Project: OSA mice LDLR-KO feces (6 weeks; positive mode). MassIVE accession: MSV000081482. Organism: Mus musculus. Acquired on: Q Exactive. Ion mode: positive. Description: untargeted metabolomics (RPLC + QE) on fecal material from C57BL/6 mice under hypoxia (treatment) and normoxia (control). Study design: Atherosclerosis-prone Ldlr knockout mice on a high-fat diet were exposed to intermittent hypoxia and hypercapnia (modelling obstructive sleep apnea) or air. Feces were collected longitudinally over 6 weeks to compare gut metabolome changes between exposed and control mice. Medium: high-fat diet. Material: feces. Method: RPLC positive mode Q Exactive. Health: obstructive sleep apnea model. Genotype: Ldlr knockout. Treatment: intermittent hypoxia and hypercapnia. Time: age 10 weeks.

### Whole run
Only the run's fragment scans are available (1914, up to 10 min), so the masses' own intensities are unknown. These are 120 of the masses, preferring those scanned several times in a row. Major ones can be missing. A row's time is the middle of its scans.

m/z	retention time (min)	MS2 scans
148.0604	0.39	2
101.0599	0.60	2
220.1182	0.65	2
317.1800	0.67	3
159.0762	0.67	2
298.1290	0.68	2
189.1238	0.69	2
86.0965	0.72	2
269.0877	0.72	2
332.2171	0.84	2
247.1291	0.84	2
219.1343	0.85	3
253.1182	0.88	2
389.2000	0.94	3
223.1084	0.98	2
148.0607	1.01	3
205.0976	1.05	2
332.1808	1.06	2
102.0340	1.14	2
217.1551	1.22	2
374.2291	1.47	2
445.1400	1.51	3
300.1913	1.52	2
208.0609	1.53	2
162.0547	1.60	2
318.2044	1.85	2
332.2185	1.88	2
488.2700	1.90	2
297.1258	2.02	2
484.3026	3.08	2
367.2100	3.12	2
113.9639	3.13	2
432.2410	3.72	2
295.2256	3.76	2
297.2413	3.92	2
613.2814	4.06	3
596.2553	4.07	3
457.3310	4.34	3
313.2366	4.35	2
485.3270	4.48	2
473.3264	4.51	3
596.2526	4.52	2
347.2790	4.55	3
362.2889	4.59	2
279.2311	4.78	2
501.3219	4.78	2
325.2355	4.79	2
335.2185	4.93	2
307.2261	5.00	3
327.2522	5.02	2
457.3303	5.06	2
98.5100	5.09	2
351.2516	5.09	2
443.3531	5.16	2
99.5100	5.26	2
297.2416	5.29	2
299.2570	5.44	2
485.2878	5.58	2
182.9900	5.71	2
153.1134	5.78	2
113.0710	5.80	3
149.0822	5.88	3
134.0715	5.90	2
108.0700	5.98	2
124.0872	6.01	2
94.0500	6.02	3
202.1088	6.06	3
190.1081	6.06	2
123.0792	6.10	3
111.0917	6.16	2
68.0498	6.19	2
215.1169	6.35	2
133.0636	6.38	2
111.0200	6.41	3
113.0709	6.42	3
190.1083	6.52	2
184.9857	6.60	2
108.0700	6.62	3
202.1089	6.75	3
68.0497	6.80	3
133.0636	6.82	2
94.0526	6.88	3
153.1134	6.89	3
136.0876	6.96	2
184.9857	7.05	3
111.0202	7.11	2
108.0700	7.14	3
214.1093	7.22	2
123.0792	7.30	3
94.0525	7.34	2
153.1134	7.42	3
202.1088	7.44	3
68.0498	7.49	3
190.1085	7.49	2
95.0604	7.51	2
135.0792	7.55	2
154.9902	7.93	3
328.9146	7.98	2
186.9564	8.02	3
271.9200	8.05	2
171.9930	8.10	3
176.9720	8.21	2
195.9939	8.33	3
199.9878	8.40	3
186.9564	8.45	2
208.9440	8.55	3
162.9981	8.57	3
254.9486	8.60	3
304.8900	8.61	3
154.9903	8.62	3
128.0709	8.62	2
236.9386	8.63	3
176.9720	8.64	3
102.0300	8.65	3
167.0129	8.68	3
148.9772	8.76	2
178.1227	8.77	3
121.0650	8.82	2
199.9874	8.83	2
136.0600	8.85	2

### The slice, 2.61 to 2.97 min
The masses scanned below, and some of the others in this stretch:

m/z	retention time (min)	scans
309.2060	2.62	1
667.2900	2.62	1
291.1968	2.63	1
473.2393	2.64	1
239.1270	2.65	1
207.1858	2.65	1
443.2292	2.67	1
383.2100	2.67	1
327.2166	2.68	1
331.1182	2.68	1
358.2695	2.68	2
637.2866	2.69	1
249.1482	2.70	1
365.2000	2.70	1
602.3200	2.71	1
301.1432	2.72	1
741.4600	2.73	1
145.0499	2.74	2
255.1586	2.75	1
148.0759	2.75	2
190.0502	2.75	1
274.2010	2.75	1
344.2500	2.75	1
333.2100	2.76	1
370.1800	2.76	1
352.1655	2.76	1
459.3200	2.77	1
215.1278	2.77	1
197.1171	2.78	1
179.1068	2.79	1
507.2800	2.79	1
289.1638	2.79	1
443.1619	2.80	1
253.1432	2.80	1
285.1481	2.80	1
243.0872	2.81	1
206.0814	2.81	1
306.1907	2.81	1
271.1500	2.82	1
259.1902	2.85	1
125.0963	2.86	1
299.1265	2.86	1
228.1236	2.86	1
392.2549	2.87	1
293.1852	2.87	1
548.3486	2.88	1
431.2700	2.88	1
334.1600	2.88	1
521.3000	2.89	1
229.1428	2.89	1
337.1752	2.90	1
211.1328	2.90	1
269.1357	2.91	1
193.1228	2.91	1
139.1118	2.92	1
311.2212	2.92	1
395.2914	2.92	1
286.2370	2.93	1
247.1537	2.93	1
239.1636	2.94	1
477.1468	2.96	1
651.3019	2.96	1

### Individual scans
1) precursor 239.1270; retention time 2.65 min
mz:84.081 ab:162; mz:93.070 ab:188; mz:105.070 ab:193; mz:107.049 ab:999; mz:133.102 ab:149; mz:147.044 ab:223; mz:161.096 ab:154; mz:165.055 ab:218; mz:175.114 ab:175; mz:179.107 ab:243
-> Neutral losses: C2H4O2 to 179.107, C6H10O4 to 93.070. By mass alone: 133.102 C10H13+, 105.070 C8H9+, 93.070 C7H9+, 84.081 C5H10N+. Possible markers: 84.081 (lysine or pipecolate immonium).

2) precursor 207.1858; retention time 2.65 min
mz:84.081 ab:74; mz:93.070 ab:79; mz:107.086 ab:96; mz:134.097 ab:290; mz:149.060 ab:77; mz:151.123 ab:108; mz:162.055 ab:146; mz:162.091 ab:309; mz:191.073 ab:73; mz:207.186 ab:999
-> Ion formula probably C13H23N2+. The call may need more than this one scan.

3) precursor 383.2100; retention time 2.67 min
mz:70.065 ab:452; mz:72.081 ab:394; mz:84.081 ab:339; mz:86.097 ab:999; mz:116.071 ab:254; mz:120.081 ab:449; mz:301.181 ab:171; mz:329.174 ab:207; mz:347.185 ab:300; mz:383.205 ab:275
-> Formula candidates: C21H27N4O3+ 0.10. By mass alone: 120.081 C8H10N+, 116.071 C5H10NO2+, 86.097 C5H12N+, 84.081 C5H10N+, 72.081 C4H10N+, 70.065 C4H8N+. Possible markers: 120.081 (phenylalanine immonium), 86.097 (leucine or isoleucine immonium), 84.081 (lysine or pipecolate immonium).

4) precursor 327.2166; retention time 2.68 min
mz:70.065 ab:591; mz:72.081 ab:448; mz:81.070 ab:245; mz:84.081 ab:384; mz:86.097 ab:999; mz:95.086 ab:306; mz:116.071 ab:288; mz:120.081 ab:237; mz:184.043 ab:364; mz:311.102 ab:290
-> By mass alone: 120.081 C8H10N+, 116.071 C5H10NO2+, 95.086 C7H11+, 86.097 C5H12N+, 84.081 C5H10N+, 81.070 C6H9+, 72.081 C4H10N+, 70.065 C4H8N+. Possible markers: 120.081 (phenylalanine immonium), 86.097 (leucine or isoleucine immonium), 84.081 (lysine or pipecolate immonium).

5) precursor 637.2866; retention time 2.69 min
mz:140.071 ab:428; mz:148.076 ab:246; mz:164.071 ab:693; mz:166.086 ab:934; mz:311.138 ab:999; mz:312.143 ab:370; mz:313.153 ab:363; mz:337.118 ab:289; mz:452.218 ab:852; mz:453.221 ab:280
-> Ion formula probably C33H41N4O9+.
Annotated peaks: 140.071 = C7H10NO2+ | 148.076 = C9H10NO+ | 164.071 = C9H10NO2+ | 166.086 = C9H12NO2+ | 311.138 = C18H19N2O3+ | 337.118 = C19H17N2O4+ | 452.218 = C25H30N3O5+

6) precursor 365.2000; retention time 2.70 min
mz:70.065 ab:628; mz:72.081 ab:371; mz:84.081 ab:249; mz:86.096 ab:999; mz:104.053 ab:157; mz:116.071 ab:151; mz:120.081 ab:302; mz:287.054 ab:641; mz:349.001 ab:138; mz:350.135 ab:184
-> By mass alone: 120.081 C8H10N+, 116.071 C5H10NO2+, 86.096 C5H12N+, 84.081 C5H10N+, 72.081 C4H10N+, 70.065 C4H8N+. Possible markers: 120.081 (phenylalanine immonium), 86.096 (leucine or isoleucine immonium), 84.081 (lysine or pipecolate immonium).

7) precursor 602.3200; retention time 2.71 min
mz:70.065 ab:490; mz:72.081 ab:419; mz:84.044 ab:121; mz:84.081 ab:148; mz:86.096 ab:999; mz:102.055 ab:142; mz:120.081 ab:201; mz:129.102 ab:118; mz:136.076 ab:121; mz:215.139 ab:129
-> By mass alone: 120.081 C8H10N+, 102.055 C4H8NO2+, 86.096 C5H12N+, 84.081 C5H10N+, 84.044 C4H6NO+, 72.081 C4H10N+, 70.065 C4H8N+. Possible markers: 120.081 (phenylalanine immonium), 86.096 (leucine or isoleucine immonium), 70.065 (proline immonium).

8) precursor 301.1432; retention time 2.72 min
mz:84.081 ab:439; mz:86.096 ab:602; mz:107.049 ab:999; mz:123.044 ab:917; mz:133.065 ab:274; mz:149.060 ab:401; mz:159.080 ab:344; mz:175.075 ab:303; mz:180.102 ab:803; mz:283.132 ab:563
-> Neutral losses: H2O to 283.132. By mass alone: 86.096 C5H12N+, 84.081 C5H10N+. Possible markers: 86.096 (leucine or isoleucine immonium), 84.081 (lysine or pipecolate immonium).

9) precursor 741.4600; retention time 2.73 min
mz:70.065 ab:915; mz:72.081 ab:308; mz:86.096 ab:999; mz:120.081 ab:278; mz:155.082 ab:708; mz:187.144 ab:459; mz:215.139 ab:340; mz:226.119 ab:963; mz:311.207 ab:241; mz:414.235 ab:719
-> By mass alone: 120.081 C8H10N+, 86.096 C5H12N+, 72.081 C4H10N+, 70.065 C4H8N+. Possible markers: 120.081 (phenylalanine immonium), 86.096 (leucine or isoleucine immonium), 70.065 (proline immonium).

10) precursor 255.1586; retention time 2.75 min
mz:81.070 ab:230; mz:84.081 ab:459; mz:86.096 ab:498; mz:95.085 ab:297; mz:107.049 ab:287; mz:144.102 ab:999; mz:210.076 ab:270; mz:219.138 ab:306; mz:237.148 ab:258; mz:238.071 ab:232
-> Neutral losses: H2O to 237.148, 2 H2O to 219.138. By mass alone: 95.085 C7H11+, 86.096 C5H12N+, 84.081 C5H10N+, 81.070 C6H9+. Possible markers: 86.096 (leucine or isoleucine immonium), 84.081 (lysine or pipecolate immonium).

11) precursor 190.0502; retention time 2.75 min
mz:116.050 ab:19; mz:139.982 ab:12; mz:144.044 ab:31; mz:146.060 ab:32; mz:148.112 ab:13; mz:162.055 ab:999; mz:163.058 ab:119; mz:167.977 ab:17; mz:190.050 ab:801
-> [M+H]+ of C10H7NO3, probably Kynurenic acid, O=C(O)c1cc(=O)c2ccccc2[nH]1. Likely class: Quinolines and derivatives.
Chance of each structure for C10H7NO3 [M+H]+: Kynurenic acid, O=C(O)c1cc(=O)c2ccccc2[nH]1, p=79% | 8-hydroxy-2-quinolinecarboxylic acid, O=C(O)c1ccc2cccc(O)c2n1, p=5% | other, p=16%
Annotated peaks: 162.055 = C9H8NO2+ | 190.050 = precursor

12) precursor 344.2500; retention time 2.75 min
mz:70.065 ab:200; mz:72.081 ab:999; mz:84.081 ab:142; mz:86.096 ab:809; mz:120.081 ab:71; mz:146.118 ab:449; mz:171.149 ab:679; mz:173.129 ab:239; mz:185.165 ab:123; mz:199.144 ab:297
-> By mass alone: 120.081 C8H10N+, 86.096 C5H12N+, 84.081 C5H10N+, 72.081 C4H10N+, 70.065 C4H8N+. Possible markers: 86.096 (leucine or isoleucine immonium), 70.065 (proline immonium).

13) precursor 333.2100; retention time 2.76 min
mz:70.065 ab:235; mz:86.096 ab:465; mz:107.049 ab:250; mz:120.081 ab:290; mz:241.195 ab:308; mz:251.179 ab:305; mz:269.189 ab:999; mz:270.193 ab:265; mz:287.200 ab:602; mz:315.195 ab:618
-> Ion formula probably C14H29N4O5+. The call may need more than this one scan.

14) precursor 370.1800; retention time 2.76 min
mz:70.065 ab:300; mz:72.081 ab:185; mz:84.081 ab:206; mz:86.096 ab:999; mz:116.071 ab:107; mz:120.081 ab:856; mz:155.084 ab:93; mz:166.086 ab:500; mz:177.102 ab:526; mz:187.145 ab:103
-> [M+H]+ of C20H23N3O4; a weak lead is Gly-Phe-Phe, NCC(=O)NC(Cc1ccccc1)C(=O)NC(Cc1ccccc1)C(=O)O or something close to it. Likely class: Carboxylic acids and derivatives.
Annotated peaks: 70.065 = C4H8N+ | 72.081 = C4H10N+ | 84.081 = C5H10N+ | 86.096 = C5H12N+ | 116.071 = C5H10NO2+ | 120.081 = C8H10N+ | 166.086 = C9H12NO2+ | 177.102 = C10H13N2O+

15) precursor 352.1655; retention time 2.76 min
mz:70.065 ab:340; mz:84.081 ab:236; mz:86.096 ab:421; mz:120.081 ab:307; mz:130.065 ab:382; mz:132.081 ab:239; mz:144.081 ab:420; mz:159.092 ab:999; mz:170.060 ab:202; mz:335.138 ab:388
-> Likely Trp-Phe, NC(Cc1c[nH]c2ccccc12)C(=O)NC(Cc1ccccc1)C(=O)O or a close isomer (C20H21N3O3, [M+H]+). Likely class: Carboxylic acids and derivatives.
Annotated peaks: 70.065 = C4H8N+ | 84.081 = C5H10N+ | 86.096 = C5H12N+ | 120.081 = C8H10N+ | 130.065 = C9H8N+ | 132.081 = C9H10N+ | 144.081 = C10H10N+ | 159.092 = C10H11N2+ | 170.060 = C11H8NO+ | 335.138 = C20H19N2O3+

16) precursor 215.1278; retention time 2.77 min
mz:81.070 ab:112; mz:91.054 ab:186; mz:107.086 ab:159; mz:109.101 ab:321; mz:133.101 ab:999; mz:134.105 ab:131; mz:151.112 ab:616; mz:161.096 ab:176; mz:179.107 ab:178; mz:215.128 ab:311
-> A weak lead: FA 11:2;O2, C11H18O4, [M+H]+.
Annotated peaks: 81.070 = C6H9+ | 91.054 = C7H7+ | 107.086 = C8H11+ | 109.101 = C8H13+ | 133.101 = C10H13+ | 151.112 = C10H15O+ | 161.096 = C11H13O+ | 179.107 = C11H15O2+ | 215.128 = precursor

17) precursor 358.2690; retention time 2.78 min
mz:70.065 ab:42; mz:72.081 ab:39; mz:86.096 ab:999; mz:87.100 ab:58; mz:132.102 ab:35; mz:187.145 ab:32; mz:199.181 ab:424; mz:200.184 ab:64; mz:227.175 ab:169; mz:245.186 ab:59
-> C18H36N3O4+; most likely C18H35N3O4 as [M+H]+. No structure assigned.
Chance of each structure for C18H35N3O4 [M+H]+: Leu-leu-leu, CC(C)CC(N)C(=O)NC(CC(C)C)C(=O)NC(CC(C)C)C(=O)O, p=15% | Ile-Ile-Ile, CCC(C)C(N)C(=O)NC(C(=O)NC(C(=O)O)C(C)CC)C(C)CC, p=4% | other, p=81%
Annotated peaks: 70.065 = C4H8N+ | 86.096 = C5H12N+ | 199.181 = C11H23N2O+ | 227.175 = C12H23N2O2+ | 245.186 = C12H25N2O3+

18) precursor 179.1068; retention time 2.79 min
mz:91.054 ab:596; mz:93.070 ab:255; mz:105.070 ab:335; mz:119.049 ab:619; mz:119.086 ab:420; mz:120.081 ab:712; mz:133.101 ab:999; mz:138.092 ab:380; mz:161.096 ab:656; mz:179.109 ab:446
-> Elutes with scan 16, and together they fit one molecule, C11H18O4, as [M+H]+ there and [M+H-2H2O]+ here. Going by this scan only: Neutral losses: H2O to 161.096, CH2O2 to 133.101, C2H4O2 to 119.086. By mass alone: 133.101 C10H13+, 120.081 C8H10N+, 119.086 C9H11+, 105.070 C8H9+, 93.070 C7H9+, 91.054 C7H7+. Possible markers: 120.081 (phenylalanine immonium), 91.054 (benzyl or tropylium).

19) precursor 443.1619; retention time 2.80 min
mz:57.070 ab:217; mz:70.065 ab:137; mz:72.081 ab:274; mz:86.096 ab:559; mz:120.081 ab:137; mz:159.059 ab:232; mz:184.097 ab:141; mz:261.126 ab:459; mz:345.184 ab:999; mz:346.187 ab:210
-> C16H32N2O8PS+; most likely C16H31N2O8PS as [M+H]+. No structure assigned. Likely class: Carboxylic acids and derivatives.
Annotated peaks: 57.070 = C4H9+ | 70.065 = C4H8N+ | 72.081 = C4H10N+ | 86.096 = C5H12N+ | 120.081 = C8H10N+ | 159.059 = C6H11N2OS+ | 184.097 = C9H14NO3+ | 345.184 = C16H29N2O4S+

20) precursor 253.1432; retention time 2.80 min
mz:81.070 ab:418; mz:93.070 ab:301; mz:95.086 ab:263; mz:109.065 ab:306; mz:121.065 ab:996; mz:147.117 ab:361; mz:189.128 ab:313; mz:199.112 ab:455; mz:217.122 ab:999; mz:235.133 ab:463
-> Neutral losses: H2O to 235.133, 2 H2O to 217.122, 3 H2O to 199.112, CH2O2 + H2O to 189.128. By mass alone: 147.117 C11H15+, 95.086 C7H11+, 93.070 C7H9+, 81.070 C6H9+.

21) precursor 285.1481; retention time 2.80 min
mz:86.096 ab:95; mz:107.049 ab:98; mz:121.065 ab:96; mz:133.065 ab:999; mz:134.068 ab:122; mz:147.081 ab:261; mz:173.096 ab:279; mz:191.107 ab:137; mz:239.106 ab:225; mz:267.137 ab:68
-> C18H21O3+; most likely C18H20O3 as [M+H]+. No structure assigned.
Chance of each structure: CC1c2cc(CCCO)ccc2OC1c1ccc(O)cc1 as [M+H]+, p=7% | Enterodiol, OCC(Cc1cccc(O)c1)C(CO)Cc1cccc(O)c1 as [M+H-H2O]+, p=5% | other, p=88%
Annotated peaks: 107.049 = C7H7O+ | 121.065 = C8H9O+ | 133.065 = C9H9O+ | 147.081 = C10H11O+ | 173.096 = C12H13O+ | 191.107 = C12H15O2+ | 239.106 = C16H15O2+ | 267.137 = C18H19O2+

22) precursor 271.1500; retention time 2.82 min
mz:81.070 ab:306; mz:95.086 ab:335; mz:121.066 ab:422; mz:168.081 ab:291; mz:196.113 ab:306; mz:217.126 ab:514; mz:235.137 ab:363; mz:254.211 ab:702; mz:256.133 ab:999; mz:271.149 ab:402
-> By mass alone: 95.086 C7H11+, 81.070 C6H9+.

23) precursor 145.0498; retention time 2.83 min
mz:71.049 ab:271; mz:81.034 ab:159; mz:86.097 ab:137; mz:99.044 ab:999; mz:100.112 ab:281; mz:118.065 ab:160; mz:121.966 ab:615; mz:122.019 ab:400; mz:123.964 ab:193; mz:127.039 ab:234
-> Neutral losses: H2O to 127.039, CH2O2 to 99.044, CH2O2 + H2O to 81.034, C2H2O3 to 71.049.

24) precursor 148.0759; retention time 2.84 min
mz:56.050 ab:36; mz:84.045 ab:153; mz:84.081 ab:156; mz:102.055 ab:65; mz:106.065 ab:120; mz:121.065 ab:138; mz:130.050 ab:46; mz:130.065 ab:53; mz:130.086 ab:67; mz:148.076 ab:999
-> Ion formula C9H10NO+; adduct and structure open.
Annotated peaks: 56.050 = C3H6N+ | 84.045 = C4H6NO+ | 106.065 = C7H8N+ | 121.065 = C8H9O+ | 130.065 = C9H8N+ | 148.076 = precursor

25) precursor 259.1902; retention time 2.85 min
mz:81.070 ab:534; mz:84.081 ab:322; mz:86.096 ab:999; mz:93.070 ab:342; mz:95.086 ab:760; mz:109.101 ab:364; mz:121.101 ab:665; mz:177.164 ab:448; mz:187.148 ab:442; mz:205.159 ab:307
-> Neutral losses: 3 H2O to 205.159. By mass alone: 109.101 C8H13+, 95.086 C7H11+, 86.096 C5H12N+, 84.081 C5H10N+, 81.070 C6H9+. Possible markers: 86.096 (leucine or isoleucine immonium), 84.081 (lysine or pipecolate immonium).

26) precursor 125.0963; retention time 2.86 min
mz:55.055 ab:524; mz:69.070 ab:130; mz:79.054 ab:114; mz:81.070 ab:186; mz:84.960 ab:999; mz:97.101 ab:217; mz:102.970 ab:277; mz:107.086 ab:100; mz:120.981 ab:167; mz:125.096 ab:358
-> C8H13O+; most likely C8H12O as [M+H]+. No structure assigned.

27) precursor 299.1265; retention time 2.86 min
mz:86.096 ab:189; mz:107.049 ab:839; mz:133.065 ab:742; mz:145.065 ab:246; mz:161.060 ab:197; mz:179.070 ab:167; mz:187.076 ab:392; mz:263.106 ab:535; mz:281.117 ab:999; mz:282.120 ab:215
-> Neutral losses: H2O to 281.117, 2 H2O to 263.106. By mass alone: 86.096 C5H12N+. Possible markers: 86.096 (leucine or isoleucine immonium).

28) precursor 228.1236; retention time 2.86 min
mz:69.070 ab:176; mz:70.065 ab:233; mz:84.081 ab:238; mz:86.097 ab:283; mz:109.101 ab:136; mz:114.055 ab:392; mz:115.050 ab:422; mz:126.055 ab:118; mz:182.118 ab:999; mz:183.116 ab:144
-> C11H18NO4+; most likely C11H17NO4 as [M+H]+. No structure assigned. Likely class: Carboxylic acids and derivatives.
Annotated peaks: 69.070 = C5H9+ | 70.065 = C4H8N+ | 84.081 = C5H10N+ | 86.097 = C5H12N+ | 109.101 = C8H13+ | 114.055 = C5H8NO2+ | 126.055 = C6H8NO2+ | 182.118 = C10H16NO2+

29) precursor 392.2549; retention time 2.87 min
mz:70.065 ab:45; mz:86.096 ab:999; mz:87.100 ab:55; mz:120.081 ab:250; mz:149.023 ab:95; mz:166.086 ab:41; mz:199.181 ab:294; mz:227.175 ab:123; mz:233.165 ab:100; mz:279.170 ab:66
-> C21H34N3O4+; most likely C21H33N3O4 as [M+H]+. No structure assigned. Likely class: Polypeptides.
Chance of each structure for C21H33N3O4 [M+H]+: Leu-Leu-Phe, CC(C)CC(N)C(=O)NC(CC(C)C)C(=O)NC(Cc1ccccc1)C(=O)O, p=14% | Ile-Leu-Phe, CCC(C)C(N)C(=O)NC(CC(C)C)C(=O)NC(Cc1ccccc1)C(=O)O, p=5% | Ile-Ile-Phe, CCC(C)C(N)C(=O)NC(C(=O)NC(Cc1ccccc1)C(=O)O)C(C)CC, p=4% | Leu-Ile-Phe, CCC(C)C(NC(=O)C(N)CC(C)C)C(=O)NC(Cc1ccccc1)C(=O)O, p=3% | other, p=74%
Annotated peaks: 70.065 = C4H8N+ | 86.096 = C5H12N+ | 120.081 = C8H10N+ | 149.023 = C8H5O3+ | 166.086 = C9H12NO2+ | 199.181 = C11H23N2O+ | 227.175 = C12H23N2O2+ | 233.165 = C14H21N2O+ | 279.170 = C15H23N2O3+

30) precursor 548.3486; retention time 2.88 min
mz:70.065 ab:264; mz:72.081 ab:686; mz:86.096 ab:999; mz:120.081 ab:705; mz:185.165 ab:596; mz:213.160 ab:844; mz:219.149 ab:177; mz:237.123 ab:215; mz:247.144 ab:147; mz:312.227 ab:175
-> C28H46N5O6+; most likely C28H45N5O6 as [M+H]+. No structure assigned.
Annotated peaks: 70.065 = C4H8N+ | 72.081 = C4H10N+ | 86.096 = C5H12N+ | 120.081 = C8H10N+ | 185.165 = C10H21N2O+ | 213.160 = C11H21N2O2+ | 219.149 = C13H19N2O+ | 237.123 = C12H17N2O3+ | 247.144 = C14H19N2O2+

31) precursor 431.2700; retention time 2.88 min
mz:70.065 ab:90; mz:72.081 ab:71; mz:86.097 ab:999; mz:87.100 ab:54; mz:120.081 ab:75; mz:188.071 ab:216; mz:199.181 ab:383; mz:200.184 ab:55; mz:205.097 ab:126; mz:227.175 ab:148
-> Formula candidates: C28H35N2O2+ 0.11. By mass alone: 120.081 C8H10N+, 86.097 C5H12N+, 72.081 C4H10N+, 70.065 C4H8N+. Possible markers: 86.097 (leucine or isoleucine immonium).

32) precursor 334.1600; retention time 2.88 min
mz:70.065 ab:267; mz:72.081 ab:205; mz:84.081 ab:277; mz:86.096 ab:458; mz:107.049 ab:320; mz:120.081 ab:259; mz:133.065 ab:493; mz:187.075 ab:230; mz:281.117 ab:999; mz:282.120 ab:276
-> Reads as metal adduct ion.

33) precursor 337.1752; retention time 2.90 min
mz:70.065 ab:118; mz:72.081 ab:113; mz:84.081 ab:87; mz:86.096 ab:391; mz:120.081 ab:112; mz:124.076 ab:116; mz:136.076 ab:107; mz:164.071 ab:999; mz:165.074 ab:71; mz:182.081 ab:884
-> Ion formula probably C17H25N2O5+. Another ion of the same compound would help confirm this.
Annotated peaks: 70.065 = C4H8N+ | 72.081 = C4H10N+ | 84.081 = C5H10N+ | 86.096 = C5H12N+ | 120.081 = C8H10N+ | 124.076 = C7H10NO+ | 136.076 = C8H10NO+ | 164.071 = C9H10NO2+ | 182.081 = C9H12NO3+

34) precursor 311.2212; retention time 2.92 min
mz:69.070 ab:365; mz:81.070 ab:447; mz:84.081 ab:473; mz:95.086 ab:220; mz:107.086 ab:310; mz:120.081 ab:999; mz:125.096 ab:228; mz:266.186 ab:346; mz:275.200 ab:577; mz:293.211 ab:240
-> Neutral losses: H2O to 293.211, 2 H2O to 275.200. By mass alone: 120.081 C8H10N+, 107.086 C8H11+, 95.086 C7H11+, 84.081 C5H10N+, 81.070 C6H9+, 69.070 C5H9+. Possible markers: 120.081 (phenylalanine immonium), 84.081 (lysine or pipecolate immonium).

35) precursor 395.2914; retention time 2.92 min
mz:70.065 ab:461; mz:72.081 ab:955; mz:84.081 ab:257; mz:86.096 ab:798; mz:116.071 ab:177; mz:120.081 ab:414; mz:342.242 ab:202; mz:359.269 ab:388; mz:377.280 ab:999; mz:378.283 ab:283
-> Formula candidates: C22H39N2O4+ 0.60. The first would be C22H38N2O4 as [M+H]+. Under C22H39N2O4+: assigned product ions: 377.280 C22H37N2O3+, 359.269 C22H35N2O2+, 342.242 C22H32NO2+, 120.081 C8H10N+, 116.071 C5H10NO2+, 86.096 C5H12N+, 84.081 C5H10N+, 72.081 C4H10N+, 70.065 C4H8N+. Neutral losses: H2O to 377.280, 2 H2O to 359.269.

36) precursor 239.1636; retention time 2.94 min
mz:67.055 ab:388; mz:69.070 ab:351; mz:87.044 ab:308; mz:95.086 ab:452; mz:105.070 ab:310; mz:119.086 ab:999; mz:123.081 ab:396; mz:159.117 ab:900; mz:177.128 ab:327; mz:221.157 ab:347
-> By mass alone: 119.086 C9H11+, 105.070 C8H9+, 95.086 C7H11+, 87.044 C4H7O2+, 69.070 C5H9+, 67.055 C5H7+.

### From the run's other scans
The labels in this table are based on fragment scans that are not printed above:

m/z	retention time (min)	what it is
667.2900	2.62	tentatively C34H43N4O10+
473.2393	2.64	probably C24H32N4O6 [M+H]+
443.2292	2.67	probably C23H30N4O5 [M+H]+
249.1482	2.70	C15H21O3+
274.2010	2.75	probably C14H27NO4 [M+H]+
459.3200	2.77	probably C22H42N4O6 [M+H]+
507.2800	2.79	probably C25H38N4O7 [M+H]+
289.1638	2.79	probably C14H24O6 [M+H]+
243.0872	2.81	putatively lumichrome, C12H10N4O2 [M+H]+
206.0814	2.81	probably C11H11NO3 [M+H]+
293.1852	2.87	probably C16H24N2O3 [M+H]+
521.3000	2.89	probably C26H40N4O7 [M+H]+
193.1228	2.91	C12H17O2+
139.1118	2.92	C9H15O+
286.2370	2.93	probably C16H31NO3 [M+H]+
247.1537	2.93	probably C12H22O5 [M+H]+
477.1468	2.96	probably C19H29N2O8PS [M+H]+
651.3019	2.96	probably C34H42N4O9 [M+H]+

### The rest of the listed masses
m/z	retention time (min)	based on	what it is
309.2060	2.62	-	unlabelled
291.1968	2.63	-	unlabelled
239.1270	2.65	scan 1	unlabelled
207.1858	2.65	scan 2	tentatively C13H23N2+
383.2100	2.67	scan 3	unlabelled
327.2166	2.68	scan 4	unlabelled
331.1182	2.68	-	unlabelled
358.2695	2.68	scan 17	probably C18H35N3O4 [M+H]+
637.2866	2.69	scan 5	tentatively C33H41N4O9+
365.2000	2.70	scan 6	unlabelled
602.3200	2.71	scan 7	unlabelled
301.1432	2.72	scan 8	unlabelled
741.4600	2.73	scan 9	unlabelled
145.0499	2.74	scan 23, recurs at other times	unlabelled (perhaps background, or a peak's tail)
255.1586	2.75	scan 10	unlabelled
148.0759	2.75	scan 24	C9H10NO+
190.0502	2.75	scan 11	likely Kynurenic acid, C10H7NO3 [M+H]+
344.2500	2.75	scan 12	unlabelled
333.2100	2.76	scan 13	tentatively C14H29N4O5+
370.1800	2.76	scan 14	tentatively Gly-Phe-Phe or an isomer, C20H23N3O4 [M+H]+
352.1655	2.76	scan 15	likely Trp-Phe or an isomer, C20H21N3O3 [M+H]+
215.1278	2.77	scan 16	tentatively FA 11:2;O2, C11H18O4 [M+H]+
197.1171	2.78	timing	probably [M+H-H2O]+ of the molecule that gives 215.1278 (tentatively FA 11:2;O2)
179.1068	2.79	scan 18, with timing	probably [M+H-2H2O]+ of the molecule that gives 215.1278 (tentatively FA 11:2;O2)
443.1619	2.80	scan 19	probably C16H31N2O8PS [M+H]+
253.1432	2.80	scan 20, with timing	probably [M+H-2H2O]+ of the molecule that gives 289.1638 (C14H24O6)
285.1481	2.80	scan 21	probably C18H20O3 [M+H]+
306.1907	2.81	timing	probably [M+NH4]+ of the molecule that gives 289.1638 (C14H24O6)
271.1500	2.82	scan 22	unlabelled
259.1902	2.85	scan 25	unlabelled
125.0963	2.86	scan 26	probably C8H12O [M+H]+
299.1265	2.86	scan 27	unlabelled
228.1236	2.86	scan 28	probably C11H17NO4 [M+H]+
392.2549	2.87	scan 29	probably C21H33N3O4 [M+H]+
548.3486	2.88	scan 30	probably C28H45N5O6 [M+H]+
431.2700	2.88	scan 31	unlabelled
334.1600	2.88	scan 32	probably a metal adduct ion
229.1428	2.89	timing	probably [M+H-H2O]+ of the molecule that gives 247.1537 (C12H22O5)
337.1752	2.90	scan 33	tentatively C17H25N2O5+
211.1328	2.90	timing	probably [M+H-2H2O]+ of the molecule that gives 247.1537 (C12H22O5)
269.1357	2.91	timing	probably [M+Na]+ of the molecule that gives 247.1537 (C12H22O5)
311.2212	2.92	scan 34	unlabelled
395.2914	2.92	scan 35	unlabelled
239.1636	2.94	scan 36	unlabelled

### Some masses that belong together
- At 2.77 min, 3 masses probably come from one molecule, tentatively FA 11:2;O2 (C11H18O4): 215.1278 [M+H]+, 197.1171 [M+H-H2O]+ and 179.1068 [M+H-2H2O]+.
- At 2.79 min, 3 masses probably come from one molecule, C14H24O6: 289.1638 [M+H]+, 306.1907 [M+NH4]+ and 253.1432 [M+H-2H2O]+.
- At 2.93 min, 4 masses probably come from one molecule, C12H22O5: 247.1537 [M+H]+, 269.1357 [M+Na]+, 229.1428 [M+H-H2O]+ and 211.1328 [M+H-2H2O]+.